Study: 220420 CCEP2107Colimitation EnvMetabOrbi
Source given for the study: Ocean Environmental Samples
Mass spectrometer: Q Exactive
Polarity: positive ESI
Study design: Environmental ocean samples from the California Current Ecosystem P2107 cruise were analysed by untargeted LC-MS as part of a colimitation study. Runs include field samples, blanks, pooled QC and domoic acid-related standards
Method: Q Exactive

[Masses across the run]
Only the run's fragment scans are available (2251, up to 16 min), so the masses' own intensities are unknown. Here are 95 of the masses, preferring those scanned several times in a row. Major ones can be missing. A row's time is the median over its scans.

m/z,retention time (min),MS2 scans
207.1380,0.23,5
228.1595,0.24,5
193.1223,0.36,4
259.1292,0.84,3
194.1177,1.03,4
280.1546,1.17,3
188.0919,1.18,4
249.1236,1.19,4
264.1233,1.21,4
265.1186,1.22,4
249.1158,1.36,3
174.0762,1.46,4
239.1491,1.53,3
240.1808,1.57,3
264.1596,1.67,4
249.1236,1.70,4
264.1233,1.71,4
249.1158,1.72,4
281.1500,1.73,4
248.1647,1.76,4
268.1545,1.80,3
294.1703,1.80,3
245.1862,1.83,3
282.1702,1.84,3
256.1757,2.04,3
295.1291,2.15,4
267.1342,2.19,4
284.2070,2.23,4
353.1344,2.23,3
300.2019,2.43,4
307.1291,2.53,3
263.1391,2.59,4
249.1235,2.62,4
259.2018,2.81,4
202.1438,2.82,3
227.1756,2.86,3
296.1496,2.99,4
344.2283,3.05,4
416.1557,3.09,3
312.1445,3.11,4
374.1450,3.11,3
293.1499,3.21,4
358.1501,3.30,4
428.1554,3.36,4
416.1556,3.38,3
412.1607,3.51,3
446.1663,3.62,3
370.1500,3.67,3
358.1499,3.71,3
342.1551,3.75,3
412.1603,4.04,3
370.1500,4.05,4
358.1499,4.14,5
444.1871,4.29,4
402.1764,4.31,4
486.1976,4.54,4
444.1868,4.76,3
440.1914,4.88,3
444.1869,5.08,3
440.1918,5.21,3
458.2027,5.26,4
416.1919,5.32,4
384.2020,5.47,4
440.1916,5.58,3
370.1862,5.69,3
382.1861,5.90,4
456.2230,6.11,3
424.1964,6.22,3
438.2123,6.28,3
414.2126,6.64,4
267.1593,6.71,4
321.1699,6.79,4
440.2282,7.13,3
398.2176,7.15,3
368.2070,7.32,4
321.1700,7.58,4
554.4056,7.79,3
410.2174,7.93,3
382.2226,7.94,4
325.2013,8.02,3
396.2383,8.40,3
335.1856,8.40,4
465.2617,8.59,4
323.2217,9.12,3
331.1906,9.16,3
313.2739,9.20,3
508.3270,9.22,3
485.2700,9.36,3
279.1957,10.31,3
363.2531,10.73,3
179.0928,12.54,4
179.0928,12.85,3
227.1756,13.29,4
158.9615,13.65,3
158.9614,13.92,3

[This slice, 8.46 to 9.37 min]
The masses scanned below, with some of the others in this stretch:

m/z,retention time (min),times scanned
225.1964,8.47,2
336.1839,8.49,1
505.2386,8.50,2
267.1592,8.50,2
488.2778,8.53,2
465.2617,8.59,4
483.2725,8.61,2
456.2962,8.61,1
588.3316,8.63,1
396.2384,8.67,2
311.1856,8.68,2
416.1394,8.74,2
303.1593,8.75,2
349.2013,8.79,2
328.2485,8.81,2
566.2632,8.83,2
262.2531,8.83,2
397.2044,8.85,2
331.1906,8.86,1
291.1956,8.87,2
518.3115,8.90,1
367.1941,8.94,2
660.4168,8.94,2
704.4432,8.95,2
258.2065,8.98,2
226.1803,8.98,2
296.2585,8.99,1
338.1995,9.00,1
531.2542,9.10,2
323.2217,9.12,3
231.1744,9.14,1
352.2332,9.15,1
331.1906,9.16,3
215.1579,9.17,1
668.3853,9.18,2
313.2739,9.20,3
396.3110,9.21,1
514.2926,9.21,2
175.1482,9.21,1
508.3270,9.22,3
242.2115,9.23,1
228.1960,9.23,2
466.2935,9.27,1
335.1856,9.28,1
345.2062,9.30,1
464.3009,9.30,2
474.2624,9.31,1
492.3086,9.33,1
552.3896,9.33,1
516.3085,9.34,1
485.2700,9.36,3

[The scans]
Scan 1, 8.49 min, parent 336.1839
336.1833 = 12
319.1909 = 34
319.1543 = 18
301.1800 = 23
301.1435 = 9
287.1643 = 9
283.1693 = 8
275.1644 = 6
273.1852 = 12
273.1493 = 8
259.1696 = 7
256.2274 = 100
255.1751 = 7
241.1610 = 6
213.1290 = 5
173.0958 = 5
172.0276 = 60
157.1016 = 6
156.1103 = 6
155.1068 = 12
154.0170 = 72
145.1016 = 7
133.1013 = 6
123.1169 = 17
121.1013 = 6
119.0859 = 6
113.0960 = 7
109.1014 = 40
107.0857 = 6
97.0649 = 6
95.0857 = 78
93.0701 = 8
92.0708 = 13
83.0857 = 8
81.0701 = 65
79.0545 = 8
Best ion formula, uncertain: C18H27ClN3O+. The call may need more than this one scan.
Peak formulas, by exact mass:
  336.1833 precursor
  173.0958 C12H13O+
  172.0276 C6H7ClN3O+
  157.1016 C12H13+
  154.0170 C6H5ClN3+
  145.1016 C11H13+
  123.1169 C9H15+
  121.1013 C9H13+
  119.0859 C9H11+
  113.0960 C7H13O+
  109.1014 C8H13+
  107.0857 C8H11+
  97.0649 C6H9O+
  95.0857 C7H11+
  93.0701 C7H9+
  83.0857 C6H11+
  81.0701 C6H9+
  79.0545 C6H7+

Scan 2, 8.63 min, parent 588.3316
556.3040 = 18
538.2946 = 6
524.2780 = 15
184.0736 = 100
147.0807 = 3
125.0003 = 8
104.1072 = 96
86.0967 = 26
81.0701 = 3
Best ion formula, uncertain: C29H51NO9P+.
Peak formulas, by exact mass:
  556.3040 C28H47NO8P+ (loss of CH4O)
  538.2946 C28H45NO7P+
  524.2780 C27H43NO7P+
  184.0736 C5H15NO4P+
  125.0003 C2H6O4P+
  104.1072 C5H14NO+
  86.0967 C5H12N+

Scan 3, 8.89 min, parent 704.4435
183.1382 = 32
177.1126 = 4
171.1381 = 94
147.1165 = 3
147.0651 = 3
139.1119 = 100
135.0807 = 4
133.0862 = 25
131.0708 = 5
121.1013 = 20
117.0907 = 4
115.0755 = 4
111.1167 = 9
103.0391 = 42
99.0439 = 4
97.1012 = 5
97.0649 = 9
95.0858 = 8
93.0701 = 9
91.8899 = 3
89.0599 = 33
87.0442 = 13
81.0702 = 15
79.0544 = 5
Ion C32H66NO15+, likely [M+NH4]+ of C32H62O15; structure open. A better scan would help confirm this.
Peak formulas, by exact mass:
  183.1382 C11H19O2+
  177.1126 C8H17O4+
  171.1381 C10H19O2+
  139.1119 C9H15O+
  131.0708 C6H11O3+
  121.1013 C9H13+
  117.0907 C6H13O2+
  111.1167 C8H15+
  103.0391 C4H7O3+
  99.0439 C5H7O2+
  97.1012 C7H13+
  97.0649 C6H9O+
  95.0858 C7H11+
  93.0701 C7H9+
  89.0599 C4H9O2+
  87.0442 C4H7O2+
  81.0702 C6H9+
  79.0544 C6H7+

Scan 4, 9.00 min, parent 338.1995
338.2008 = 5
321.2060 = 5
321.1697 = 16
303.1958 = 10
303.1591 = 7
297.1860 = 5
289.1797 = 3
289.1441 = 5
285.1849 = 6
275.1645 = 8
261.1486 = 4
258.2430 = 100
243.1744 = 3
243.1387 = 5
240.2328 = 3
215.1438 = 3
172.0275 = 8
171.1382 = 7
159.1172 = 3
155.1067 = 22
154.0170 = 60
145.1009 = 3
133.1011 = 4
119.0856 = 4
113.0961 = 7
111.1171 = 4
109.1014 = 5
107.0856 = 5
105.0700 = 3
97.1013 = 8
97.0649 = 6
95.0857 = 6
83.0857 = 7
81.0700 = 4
Losses from the precursor: SO3 to 258.2430. Formula candidates: C15H32NO5S+ 0.62. Assuming C15H32NO5S+: fragment formulas: 258.2430 C15H32NO2+, 172.0275 C3H10NO5S+, 171.1382 C10H19O2+, 155.1067 C9H15O2+, 154.0170 C3H8NO4S+, 113.0961 C7H13O+, 109.1014 C8H13+, 107.0856 C8H11+, 97.1013 C7H13+, 97.0649 C6H9O+, 95.0857 C7H11+, 83.0857 C6H11+. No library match.

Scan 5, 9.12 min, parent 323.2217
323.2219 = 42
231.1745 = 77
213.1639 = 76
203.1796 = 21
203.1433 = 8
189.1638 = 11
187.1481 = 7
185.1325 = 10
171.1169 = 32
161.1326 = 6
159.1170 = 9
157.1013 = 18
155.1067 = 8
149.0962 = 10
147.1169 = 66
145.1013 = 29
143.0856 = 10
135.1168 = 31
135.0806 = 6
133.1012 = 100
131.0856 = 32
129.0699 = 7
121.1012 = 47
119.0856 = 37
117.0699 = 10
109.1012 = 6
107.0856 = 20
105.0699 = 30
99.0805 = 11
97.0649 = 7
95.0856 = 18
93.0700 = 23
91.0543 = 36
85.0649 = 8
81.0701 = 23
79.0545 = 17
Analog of Dihydrotestosterone (CC12CCC3C(CCC4CC(=O)CCC43C)C1CCC2O); mass difference +31.9898, +O2. Ion C19H31O4+, neutral C19H30O4. The formula is firmer than the structure.
Peak formulas, by exact mass:
  323.2219 precursor
  213.1639 C16H21+
  203.1796 C15H23+
  189.1638 C14H21+
  187.1481 C14H19+
  171.1169 C13H15+
  161.1326 C12H17+
  159.1170 C12H15+
  157.1013 C12H13+
  155.1067 C9H15O2+
  147.1169 C11H15+
  145.1013 C11H13+
  143.0856 C11H11+
  135.1168 C10H15+
  131.0856 C10H11+
  129.0699 C10H9+
  121.1012 C9H13+
  119.0856 C9H11+
  117.0699 C9H9+
  109.1012 C8H13+
  107.0856 C8H11+
  105.0699 C8H9+
  99.0805 C6H11O+
  97.0649 C6H9O+
  95.0856 C7H11+
  93.0700 C7H9+
  91.0543 C7H7+
  85.0649 C5H9O+
  81.0701 C6H9+
  79.0545 C6H7+

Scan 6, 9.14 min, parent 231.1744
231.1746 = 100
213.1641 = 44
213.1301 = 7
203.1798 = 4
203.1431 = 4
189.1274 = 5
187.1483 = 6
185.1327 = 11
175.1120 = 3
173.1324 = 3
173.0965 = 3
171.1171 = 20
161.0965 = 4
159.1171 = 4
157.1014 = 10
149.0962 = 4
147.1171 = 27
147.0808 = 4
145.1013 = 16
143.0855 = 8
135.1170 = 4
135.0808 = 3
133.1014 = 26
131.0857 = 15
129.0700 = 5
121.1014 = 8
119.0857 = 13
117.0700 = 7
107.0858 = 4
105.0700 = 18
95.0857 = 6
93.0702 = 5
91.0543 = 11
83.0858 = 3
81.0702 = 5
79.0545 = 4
The ion is C16H23O+.
Peak formulas, by exact mass:
  231.1746 precursor
  213.1641 C16H21+ (loss of H2O)
  203.1798 C15H23+ (loss of CO)
  203.1431 C14H19O+ (loss of C2H4)
  189.1274 C13H17O+ (loss of C3H6)
  187.1483 C14H19+ (loss of C2H4O)
  185.1327 C14H17+ (loss of C2H6O)
  175.1120 C12H15O+ (loss of C4H8)
  173.1324 C13H17+ (loss of C3H6O)
  173.0965 C12H13O+ (loss of C4H10)
  171.1171 C13H15+ (loss of C3H8O)
  161.0965 C11H13O+ (loss of C5H10)
  159.1171 C12H15+ (loss of C4H8O)
  157.1014 C12H13+ (loss of C4H10O)
  149.0962 C10H13O+ (loss of C6H10)
  147.1171 C11H15+ (loss of C5H8O)
  147.0808 C10H11O+ (loss of C6H12)
  145.1013 C11H13+ (loss of C5H10O)
  143.0855 C11H11+ (loss of C5H12O)
  135.1170 C10H15+ (loss of C6H8O)
  135.0808 C9H11O+ (loss of C7H12)
  131.0857 C10H11+
  129.0700 C10H9+
  121.1014 C9H13+
  119.0857 C9H11+
  117.0700 C9H9+
  107.0858 C8H11+
  105.0700 C8H9+
  95.0857 C7H11+
  93.0702 C7H9+
  91.0543 C7H7+
  83.0858 C6H11+
  81.0702 C6H9+
  79.0545 C6H7+

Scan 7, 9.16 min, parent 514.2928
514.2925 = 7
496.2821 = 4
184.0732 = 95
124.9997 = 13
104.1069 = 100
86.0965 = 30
[M+H]+ of LPC 18:5, C26H44NO7P (rule-based lipid annotation).
Peak formulas, by exact mass:
  514.2925 precursor
  496.2821 C26H43NO6P+ (loss of H2O)
  184.0732 C5H15NO4P+
  124.9997 C2H6O4P+
  104.1069 C5H14NO+
  86.0965 C5H12N+

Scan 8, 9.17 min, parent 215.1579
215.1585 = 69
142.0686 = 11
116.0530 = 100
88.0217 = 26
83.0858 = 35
Ion C11H23N2S+, likely [M+H]+ of C11H22N2S; structure open.
Peak formulas, by exact mass:
  215.1585 precursor
  142.0686 C7H12NS+ (loss of C4H11N)
  116.0530 C5H10NS+ (loss of C6H13N)
  88.0217 C3H6NS+
  83.0858 C6H11+

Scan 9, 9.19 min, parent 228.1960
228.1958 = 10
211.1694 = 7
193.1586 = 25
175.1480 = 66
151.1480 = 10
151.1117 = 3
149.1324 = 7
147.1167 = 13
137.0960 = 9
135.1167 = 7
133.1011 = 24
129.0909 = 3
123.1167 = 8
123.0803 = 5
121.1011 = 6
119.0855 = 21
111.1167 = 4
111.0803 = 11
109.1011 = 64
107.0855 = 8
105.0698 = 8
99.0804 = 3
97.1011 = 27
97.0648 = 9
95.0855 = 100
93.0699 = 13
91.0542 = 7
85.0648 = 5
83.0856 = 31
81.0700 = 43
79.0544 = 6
The ion is C13H26NO2+.
Peak formulas, by exact mass:
  228.1958 precursor
  211.1694 C13H23O2+ (loss of NH3)
  193.1586 C13H21O+ (loss of H2O + NH3)
  175.1480 C13H19+ (loss of 2 H2O + NH3)
  151.1480 C11H19+ (loss of C2H7NO2)
  149.1324 C11H17+
  147.1167 C11H15+
  135.1167 C10H15+
  123.1167 C9H15+
  123.0803 C8H11O+
  121.1011 C9H13+
  119.0855 C9H11+
  111.1167 C8H15+
  111.0803 C7H11O+
  109.1011 C8H13+
  107.0855 C8H11+
  105.0698 C8H9+
  97.1011 C7H13+
  97.0648 C6H9O+
  95.0855 C7H11+
  93.0699 C7H9+
  91.0542 C7H7+
  85.0648 C5H9O+
  83.0856 C6H11+
  81.0700 C6H9+
  79.0544 C6H7+

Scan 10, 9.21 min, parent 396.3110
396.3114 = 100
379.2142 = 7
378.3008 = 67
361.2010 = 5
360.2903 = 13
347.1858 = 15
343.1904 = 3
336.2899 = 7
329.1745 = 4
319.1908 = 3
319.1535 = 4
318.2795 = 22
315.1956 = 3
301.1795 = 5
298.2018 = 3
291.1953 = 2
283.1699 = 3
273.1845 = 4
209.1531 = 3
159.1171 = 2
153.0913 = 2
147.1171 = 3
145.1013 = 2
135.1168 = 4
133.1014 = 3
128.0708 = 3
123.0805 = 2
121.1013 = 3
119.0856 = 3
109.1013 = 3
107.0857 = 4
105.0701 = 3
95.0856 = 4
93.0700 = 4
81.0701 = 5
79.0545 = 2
The ion is C23H42NO4+.
Peak formulas, by exact mass:
  396.3114 precursor
  378.3008 C23H40NO3+ (loss of H2O)
  360.2903 C23H38NO2+ (loss of 2 H2O)
  336.2899 C21H38NO2+ (loss of C2H4O2)
  318.2795 C21H36NO+ (loss of C2H6O3)
  298.2018 C16H28NO4+ (loss of C7H14)
  209.1531 C13H21O2+
  147.1171 C11H15+
  135.1168 C10H15+
  128.0708 C6H10NO2+
  121.1013 C9H13+
  119.0856 C9H11+
  109.1013 C8H13+
  107.0857 C8H11+
  95.0856 C7H11+
  93.0700 C7H9+
  81.0701 C6H9+

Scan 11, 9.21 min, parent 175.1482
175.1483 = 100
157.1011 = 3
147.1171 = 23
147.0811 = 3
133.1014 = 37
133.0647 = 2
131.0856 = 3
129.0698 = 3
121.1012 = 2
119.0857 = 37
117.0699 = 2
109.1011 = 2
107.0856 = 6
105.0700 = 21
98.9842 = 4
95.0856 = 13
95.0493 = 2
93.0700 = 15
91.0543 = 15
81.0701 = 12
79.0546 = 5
The ion is C13H19+. Possibly formed in the source.
Peak formulas, by exact mass:
  175.1483 precursor
  147.1171 C11H15+ (loss of C2H4)
  131.0856 C10H11+ (loss of C3H8)
  121.1012 C9H13+ (loss of C4H6)
  119.0857 C9H11+ (loss of C4H8)
  117.0699 C9H9+ (loss of C4H10)
  109.1011 C8H13+ (loss of C5H6)
  107.0856 C8H11+ (loss of C5H8)
  105.0700 C8H9+ (loss of C5H10)
  95.0856 C7H11+ (loss of C6H8)
  93.0700 C7H9+ (loss of C6H10)
  91.0543 C7H7+ (loss of C6H12)
  81.0701 C6H9+ (loss of C7H10)
  79.0546 C6H7+ (loss of C7H12)

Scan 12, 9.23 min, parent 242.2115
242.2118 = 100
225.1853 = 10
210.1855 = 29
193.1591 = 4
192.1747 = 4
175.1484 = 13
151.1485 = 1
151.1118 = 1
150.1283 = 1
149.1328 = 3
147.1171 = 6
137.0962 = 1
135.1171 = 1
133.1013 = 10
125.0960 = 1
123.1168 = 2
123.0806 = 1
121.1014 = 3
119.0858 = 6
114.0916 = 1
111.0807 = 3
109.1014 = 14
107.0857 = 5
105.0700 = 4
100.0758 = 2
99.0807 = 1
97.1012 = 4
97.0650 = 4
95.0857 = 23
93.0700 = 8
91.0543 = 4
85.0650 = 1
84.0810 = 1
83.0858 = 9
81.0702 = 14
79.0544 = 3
The ion is C14H28NO2+.
Peak formulas, by exact mass:
  242.2118 precursor
  225.1853 C14H25O2+ (loss of NH3)
  210.1855 C13H24NO+ (loss of CH4O)
  193.1591 C13H21O+
  192.1747 C13H22N+
  175.1484 C13H19+
  151.1485 C11H19+ (loss of C3H9NO2)
  149.1328 C11H17+
  147.1171 C11H15+
  125.0960 C8H13O+
  123.1168 C9H15+
  123.0806 C8H11O+
  121.1014 C9H13+
  119.0858 C9H11+
  114.0916 C6H12NO+
  111.0807 C7H11O+
  109.1014 C8H13+
  107.0857 C8H11+
  105.0700 C8H9+
  100.0758 C5H10NO+
  99.0807 C6H11O+
  97.1012 C7H13+
  97.0650 C6H9O+
  95.0857 C7H11+
  93.0700 C7H9+
  91.0543 C7H7+
  85.0650 C5H9O+
  83.0858 C6H11+
  81.0702 C6H9+
  79.0544 C6H7+

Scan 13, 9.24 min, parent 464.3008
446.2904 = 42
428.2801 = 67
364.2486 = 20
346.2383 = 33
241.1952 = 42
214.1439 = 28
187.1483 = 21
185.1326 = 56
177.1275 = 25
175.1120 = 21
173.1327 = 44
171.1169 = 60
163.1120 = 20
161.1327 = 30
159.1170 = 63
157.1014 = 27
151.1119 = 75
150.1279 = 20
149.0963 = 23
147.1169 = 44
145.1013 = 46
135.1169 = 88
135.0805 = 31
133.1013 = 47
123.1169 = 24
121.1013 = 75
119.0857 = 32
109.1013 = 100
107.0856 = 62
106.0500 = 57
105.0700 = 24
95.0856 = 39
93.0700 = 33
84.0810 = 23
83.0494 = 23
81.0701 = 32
The ion is C26H42NO6+.
Peak formulas, by exact mass:
  446.2904 C26H40NO5+ (loss of H2O)
  428.2801 C26H38NO4+ (loss of 2 H2O)
  364.2486 C21H34NO4+
  346.2383 C21H32NO3+
  241.1952 C18H25+
  214.1439 C11H20NO3+
  187.1483 C14H19+
  185.1326 C14H17+
  177.1275 C12H17O+
  175.1120 C12H15O+
  173.1327 C13H17+
  171.1169 C13H15+
  163.1120 C11H15O+
  161.1327 C12H17+
  159.1170 C12H15+
  157.1014 C12H13+
  151.1119 C10H15O+
  150.1279 C10H16N+
  149.0963 C10H13O+
  147.1169 C11H15+
  145.1013 C11H13+
  135.1169 C10H15+
  135.0805 C9H11O+
  123.1169 C9H15+
  121.1013 C9H13+
  119.0857 C9H11+
  109.1013 C8H13+
  107.0856 C8H11+
  106.0500 C3H8NO3+
  105.0700 C8H9+
  95.0856 C7H11+
  93.0700 C7H9+
  84.0810 C5H10N+
  83.0494 C5H7O+
  81.0701 C6H9+

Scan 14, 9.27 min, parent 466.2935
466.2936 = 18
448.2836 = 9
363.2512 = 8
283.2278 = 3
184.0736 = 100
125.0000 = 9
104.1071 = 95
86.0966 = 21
Lipid: LPC 14:1 (C22H44NO7P, [M+H]+). Double-bond position and branching are not determined.
Peak formulas, by exact mass:
  466.2936 precursor
  448.2836 C22H43NO6P+ (loss of H2O)
  184.0736 C5H15NO4P+
  125.0000 C2H6O4P+
  104.1071 C5H14NO+
  86.0966 C5H12N+

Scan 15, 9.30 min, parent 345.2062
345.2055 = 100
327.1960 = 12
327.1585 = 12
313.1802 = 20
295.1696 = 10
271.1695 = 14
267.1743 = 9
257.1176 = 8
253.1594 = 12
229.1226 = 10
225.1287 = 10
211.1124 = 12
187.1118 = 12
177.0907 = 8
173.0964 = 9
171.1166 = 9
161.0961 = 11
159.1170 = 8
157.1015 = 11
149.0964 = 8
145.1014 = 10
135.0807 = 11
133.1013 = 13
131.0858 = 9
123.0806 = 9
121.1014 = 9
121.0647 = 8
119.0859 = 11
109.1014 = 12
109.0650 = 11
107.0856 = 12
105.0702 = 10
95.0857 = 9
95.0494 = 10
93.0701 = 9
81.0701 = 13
The ion is C21H29O4+.
Peak formulas, by exact mass:
  345.2055 precursor
  327.1960 C21H27O3+ (loss of H2O)
  313.1802 C20H25O3+ (loss of CH4O)
  295.1696 C20H23O2+
  271.1695 C18H23O2+ (loss of C3H6O2)
  267.1743 C19H23O+ (loss of C2H6O3)
  257.1176 C16H17O3+ (loss of C5H12O)
  253.1594 C18H21O+ (loss of C3H8O3)
  229.1226 C15H17O2+
  211.1124 C15H15O+
  187.1118 C13H15O+
  177.0907 C11H13O2+
  173.0964 C12H13O+
  171.1166 C13H15+
  161.0961 C11H13O+
  159.1170 C12H15+
  157.1015 C12H13+
  149.0964 C10H13O+
  145.1014 C11H13+
  135.0807 C9H11O+
  131.0858 C10H11+
  123.0806 C8H11O+
  121.1014 C9H13+
  121.0647 C8H9O+
  119.0859 C9H11+
  109.1014 C8H13+
  109.0650 C7H9O+
  107.0856 C8H11+
  105.0702 C8H9+
  95.0857 C7H11+
  95.0494 C6H7O+
  93.0701 C7H9+
  81.0701 C6H9+

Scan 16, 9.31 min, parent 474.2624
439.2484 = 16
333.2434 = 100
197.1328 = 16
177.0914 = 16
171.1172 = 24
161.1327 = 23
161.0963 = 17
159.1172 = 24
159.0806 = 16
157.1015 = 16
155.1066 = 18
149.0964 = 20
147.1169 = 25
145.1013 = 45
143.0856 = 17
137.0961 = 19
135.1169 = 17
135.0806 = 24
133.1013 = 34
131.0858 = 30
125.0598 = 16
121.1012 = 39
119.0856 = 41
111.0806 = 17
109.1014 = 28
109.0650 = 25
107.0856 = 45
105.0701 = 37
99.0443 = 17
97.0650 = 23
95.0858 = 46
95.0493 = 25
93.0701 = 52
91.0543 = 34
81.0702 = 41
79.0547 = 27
Lipid: LPE 18:4 (C23H40NO7P, [M+H]+). Double-bond position and branching are not determined.
Peak formulas, by exact mass:
  439.2484 C23H38NO5P+•
  333.2434 C21H33O3+
  197.1328 C15H17+
  177.0914 C11H13O2+
  171.1172 C13H15+
  161.1327 C12H17+
  161.0963 C11H13O+
  159.1172 C12H15+
  159.0806 C11H11O+
  157.1015 C12H13+
  155.1066 C9H15O2+
  149.0964 C10H13O+
  147.1169 C11H15+
  145.1013 C11H13+
  143.0856 C11H11+
  137.0961 C9H13O+
  135.1169 C10H15+
  135.0806 C9H11O+
  131.0858 C10H11+
  125.0598 C7H9O2+
  121.1012 C9H13+
  119.0856 C9H11+
  111.0806 C7H11O+
  109.1014 C8H13+
  109.0650 C7H9O+
  107.0856 C8H11+
  105.0701 C8H9+
  99.0443 C5H7O2+
  97.0650 C6H9O+
  95.0858 C7H11+
  95.0493 C6H7O+
  93.0701 C7H9+
  91.0543 C7H7+
  81.0702 C6H9+
  79.0547 C6H7+

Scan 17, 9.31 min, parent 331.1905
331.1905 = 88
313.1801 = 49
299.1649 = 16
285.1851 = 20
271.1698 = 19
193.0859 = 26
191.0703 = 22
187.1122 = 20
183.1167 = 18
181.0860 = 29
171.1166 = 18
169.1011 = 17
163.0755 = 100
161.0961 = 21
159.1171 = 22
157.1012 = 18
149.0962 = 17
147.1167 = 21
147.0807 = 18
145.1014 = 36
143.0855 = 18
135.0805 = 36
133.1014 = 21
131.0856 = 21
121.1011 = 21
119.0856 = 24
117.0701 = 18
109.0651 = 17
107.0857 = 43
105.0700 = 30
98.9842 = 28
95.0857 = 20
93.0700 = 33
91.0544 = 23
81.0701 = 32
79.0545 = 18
The ion is C20H27O4+.
Peak formulas, by exact mass:
  331.1905 precursor
  313.1801 C20H25O3+ (loss of H2O)
  299.1649 C19H23O3+ (loss of CH4O)
  285.1851 C19H25O2+ (loss of CH2O2)
  271.1698 C18H23O2+ (loss of C2H4O2)
  193.0859 C11H13O3+
  191.0703 C11H11O3+
  187.1122 C13H15O+
  183.1167 C14H15+
  181.0860 C10H13O3+
  171.1166 C13H15+
  169.1011 C13H13+
  163.0755 C10H11O2+
  161.0961 C11H13O+
  159.1171 C12H15+
  157.1012 C12H13+
  149.0962 C10H13O+
  147.1167 C11H15+
  147.0807 C10H11O+
  145.1014 C11H13+
  143.0855 C11H11+
  135.0805 C9H11O+
  131.0856 C10H11+
  121.1011 C9H13+
  119.0856 C9H11+
  117.0701 C9H9+
  109.0651 C7H9O+
  107.0857 C8H11+
  105.0700 C8H9+
  95.0857 C7H11+
  93.0700 C7H9+
  91.0544 C7H7+
  81.0701 C6H9+
  79.0545 C6H7+

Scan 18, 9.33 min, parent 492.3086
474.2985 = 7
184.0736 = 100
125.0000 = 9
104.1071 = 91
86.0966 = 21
Fragments are those of a lysophosphatidylcholine. Mass fits LPC 16:2, C24H46NO7P, as [M+H]+. The chain is known only by its carbons and double bonds.
Peak formulas, by exact mass:
  474.2985 C24H45NO6P+ (loss of H2O)
  184.0736 C5H15NO4P+
  125.0000 C2H6O4P+
  104.1071 C5H14NO+
  86.0966 C5H12N+

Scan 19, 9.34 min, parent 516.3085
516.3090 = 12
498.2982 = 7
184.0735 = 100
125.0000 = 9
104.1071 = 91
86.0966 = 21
lysophosphatidylcholine; LPC 18:4; C26H46NO7P; [M+H]+. The chain is known only by its carbons and double bonds.
Peak formulas, by exact mass:
  516.3090 precursor
  498.2982 C26H45NO6P+ (loss of H2O)
  184.0735 C5H15NO4P+
  125.0000 C2H6O4P+
  104.1071 C5H14NO+
  86.0966 C5H12N+

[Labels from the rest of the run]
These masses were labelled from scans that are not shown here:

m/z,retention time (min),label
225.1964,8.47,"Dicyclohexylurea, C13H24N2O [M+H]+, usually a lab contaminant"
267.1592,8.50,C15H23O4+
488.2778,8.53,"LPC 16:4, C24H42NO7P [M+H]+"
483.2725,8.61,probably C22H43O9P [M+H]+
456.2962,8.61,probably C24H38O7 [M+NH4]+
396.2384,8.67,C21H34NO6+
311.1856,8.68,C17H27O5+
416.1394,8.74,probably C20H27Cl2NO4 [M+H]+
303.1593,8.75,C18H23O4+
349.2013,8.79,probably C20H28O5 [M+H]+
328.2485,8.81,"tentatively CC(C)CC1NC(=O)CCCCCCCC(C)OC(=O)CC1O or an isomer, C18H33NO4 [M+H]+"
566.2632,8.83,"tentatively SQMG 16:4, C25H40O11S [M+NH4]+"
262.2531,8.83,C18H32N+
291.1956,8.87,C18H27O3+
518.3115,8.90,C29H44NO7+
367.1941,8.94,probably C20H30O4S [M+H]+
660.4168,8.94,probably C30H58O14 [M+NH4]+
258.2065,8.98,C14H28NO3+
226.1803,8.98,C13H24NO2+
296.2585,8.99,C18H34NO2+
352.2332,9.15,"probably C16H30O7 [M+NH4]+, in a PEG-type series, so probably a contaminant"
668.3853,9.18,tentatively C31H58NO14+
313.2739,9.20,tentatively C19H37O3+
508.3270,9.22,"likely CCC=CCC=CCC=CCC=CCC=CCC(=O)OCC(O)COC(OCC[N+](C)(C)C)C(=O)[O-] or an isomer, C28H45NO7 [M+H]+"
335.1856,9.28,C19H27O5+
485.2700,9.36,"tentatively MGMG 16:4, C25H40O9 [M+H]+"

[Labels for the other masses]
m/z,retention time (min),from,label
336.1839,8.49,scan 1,tentatively C18H27ClN3O+
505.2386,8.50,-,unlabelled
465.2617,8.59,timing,probably [M+H-H2O]+ of the molecule that gives 483.2725 (C22H43O9P)
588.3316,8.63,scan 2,tentatively C29H51NO9P+
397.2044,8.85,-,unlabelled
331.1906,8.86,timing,probably [M+H-H2O]+ of the molecule that gives 349.2013 (C20H28O5)
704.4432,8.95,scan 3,probably C32H62O15 [M+NH4]+
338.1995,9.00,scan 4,unlabelled
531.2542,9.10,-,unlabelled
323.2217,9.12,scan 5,C19H31O4+
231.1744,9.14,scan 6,C16H23O+
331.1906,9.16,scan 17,C20H27O4+
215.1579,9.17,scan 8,probably C11H22N2S [M+H]+
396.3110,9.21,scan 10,C23H42NO4+
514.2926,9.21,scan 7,"LPC 18:5, C26H44NO7P [M+H]+"
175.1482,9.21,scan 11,C13H19+
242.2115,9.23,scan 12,C14H28NO2+
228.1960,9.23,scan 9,C13H26NO2+
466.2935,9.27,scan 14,"LPC 14:1, C22H44NO7P [M+H]+"
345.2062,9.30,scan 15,C21H29O4+
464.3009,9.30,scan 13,C26H42NO6+
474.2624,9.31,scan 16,"LPE 18:4, C23H40NO7P [M+H]+"
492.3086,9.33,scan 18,"LPC 16:2, C24H46NO7P [M+H]+"
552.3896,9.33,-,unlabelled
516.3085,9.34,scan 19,"LPC 18:4, C26H46NO7P [M+H]+"

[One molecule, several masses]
- At 8.61 min, 2 masses probably come from one molecule, C22H43O9P: 483.2725 [M+H]+ and 465.2617 [M+H-H2O]+.
- At 8.79 min, 2 masses probably come from one molecule, C20H28O5: 349.2013 [M+H]+ and 331.1906 [M+H-H2O]+.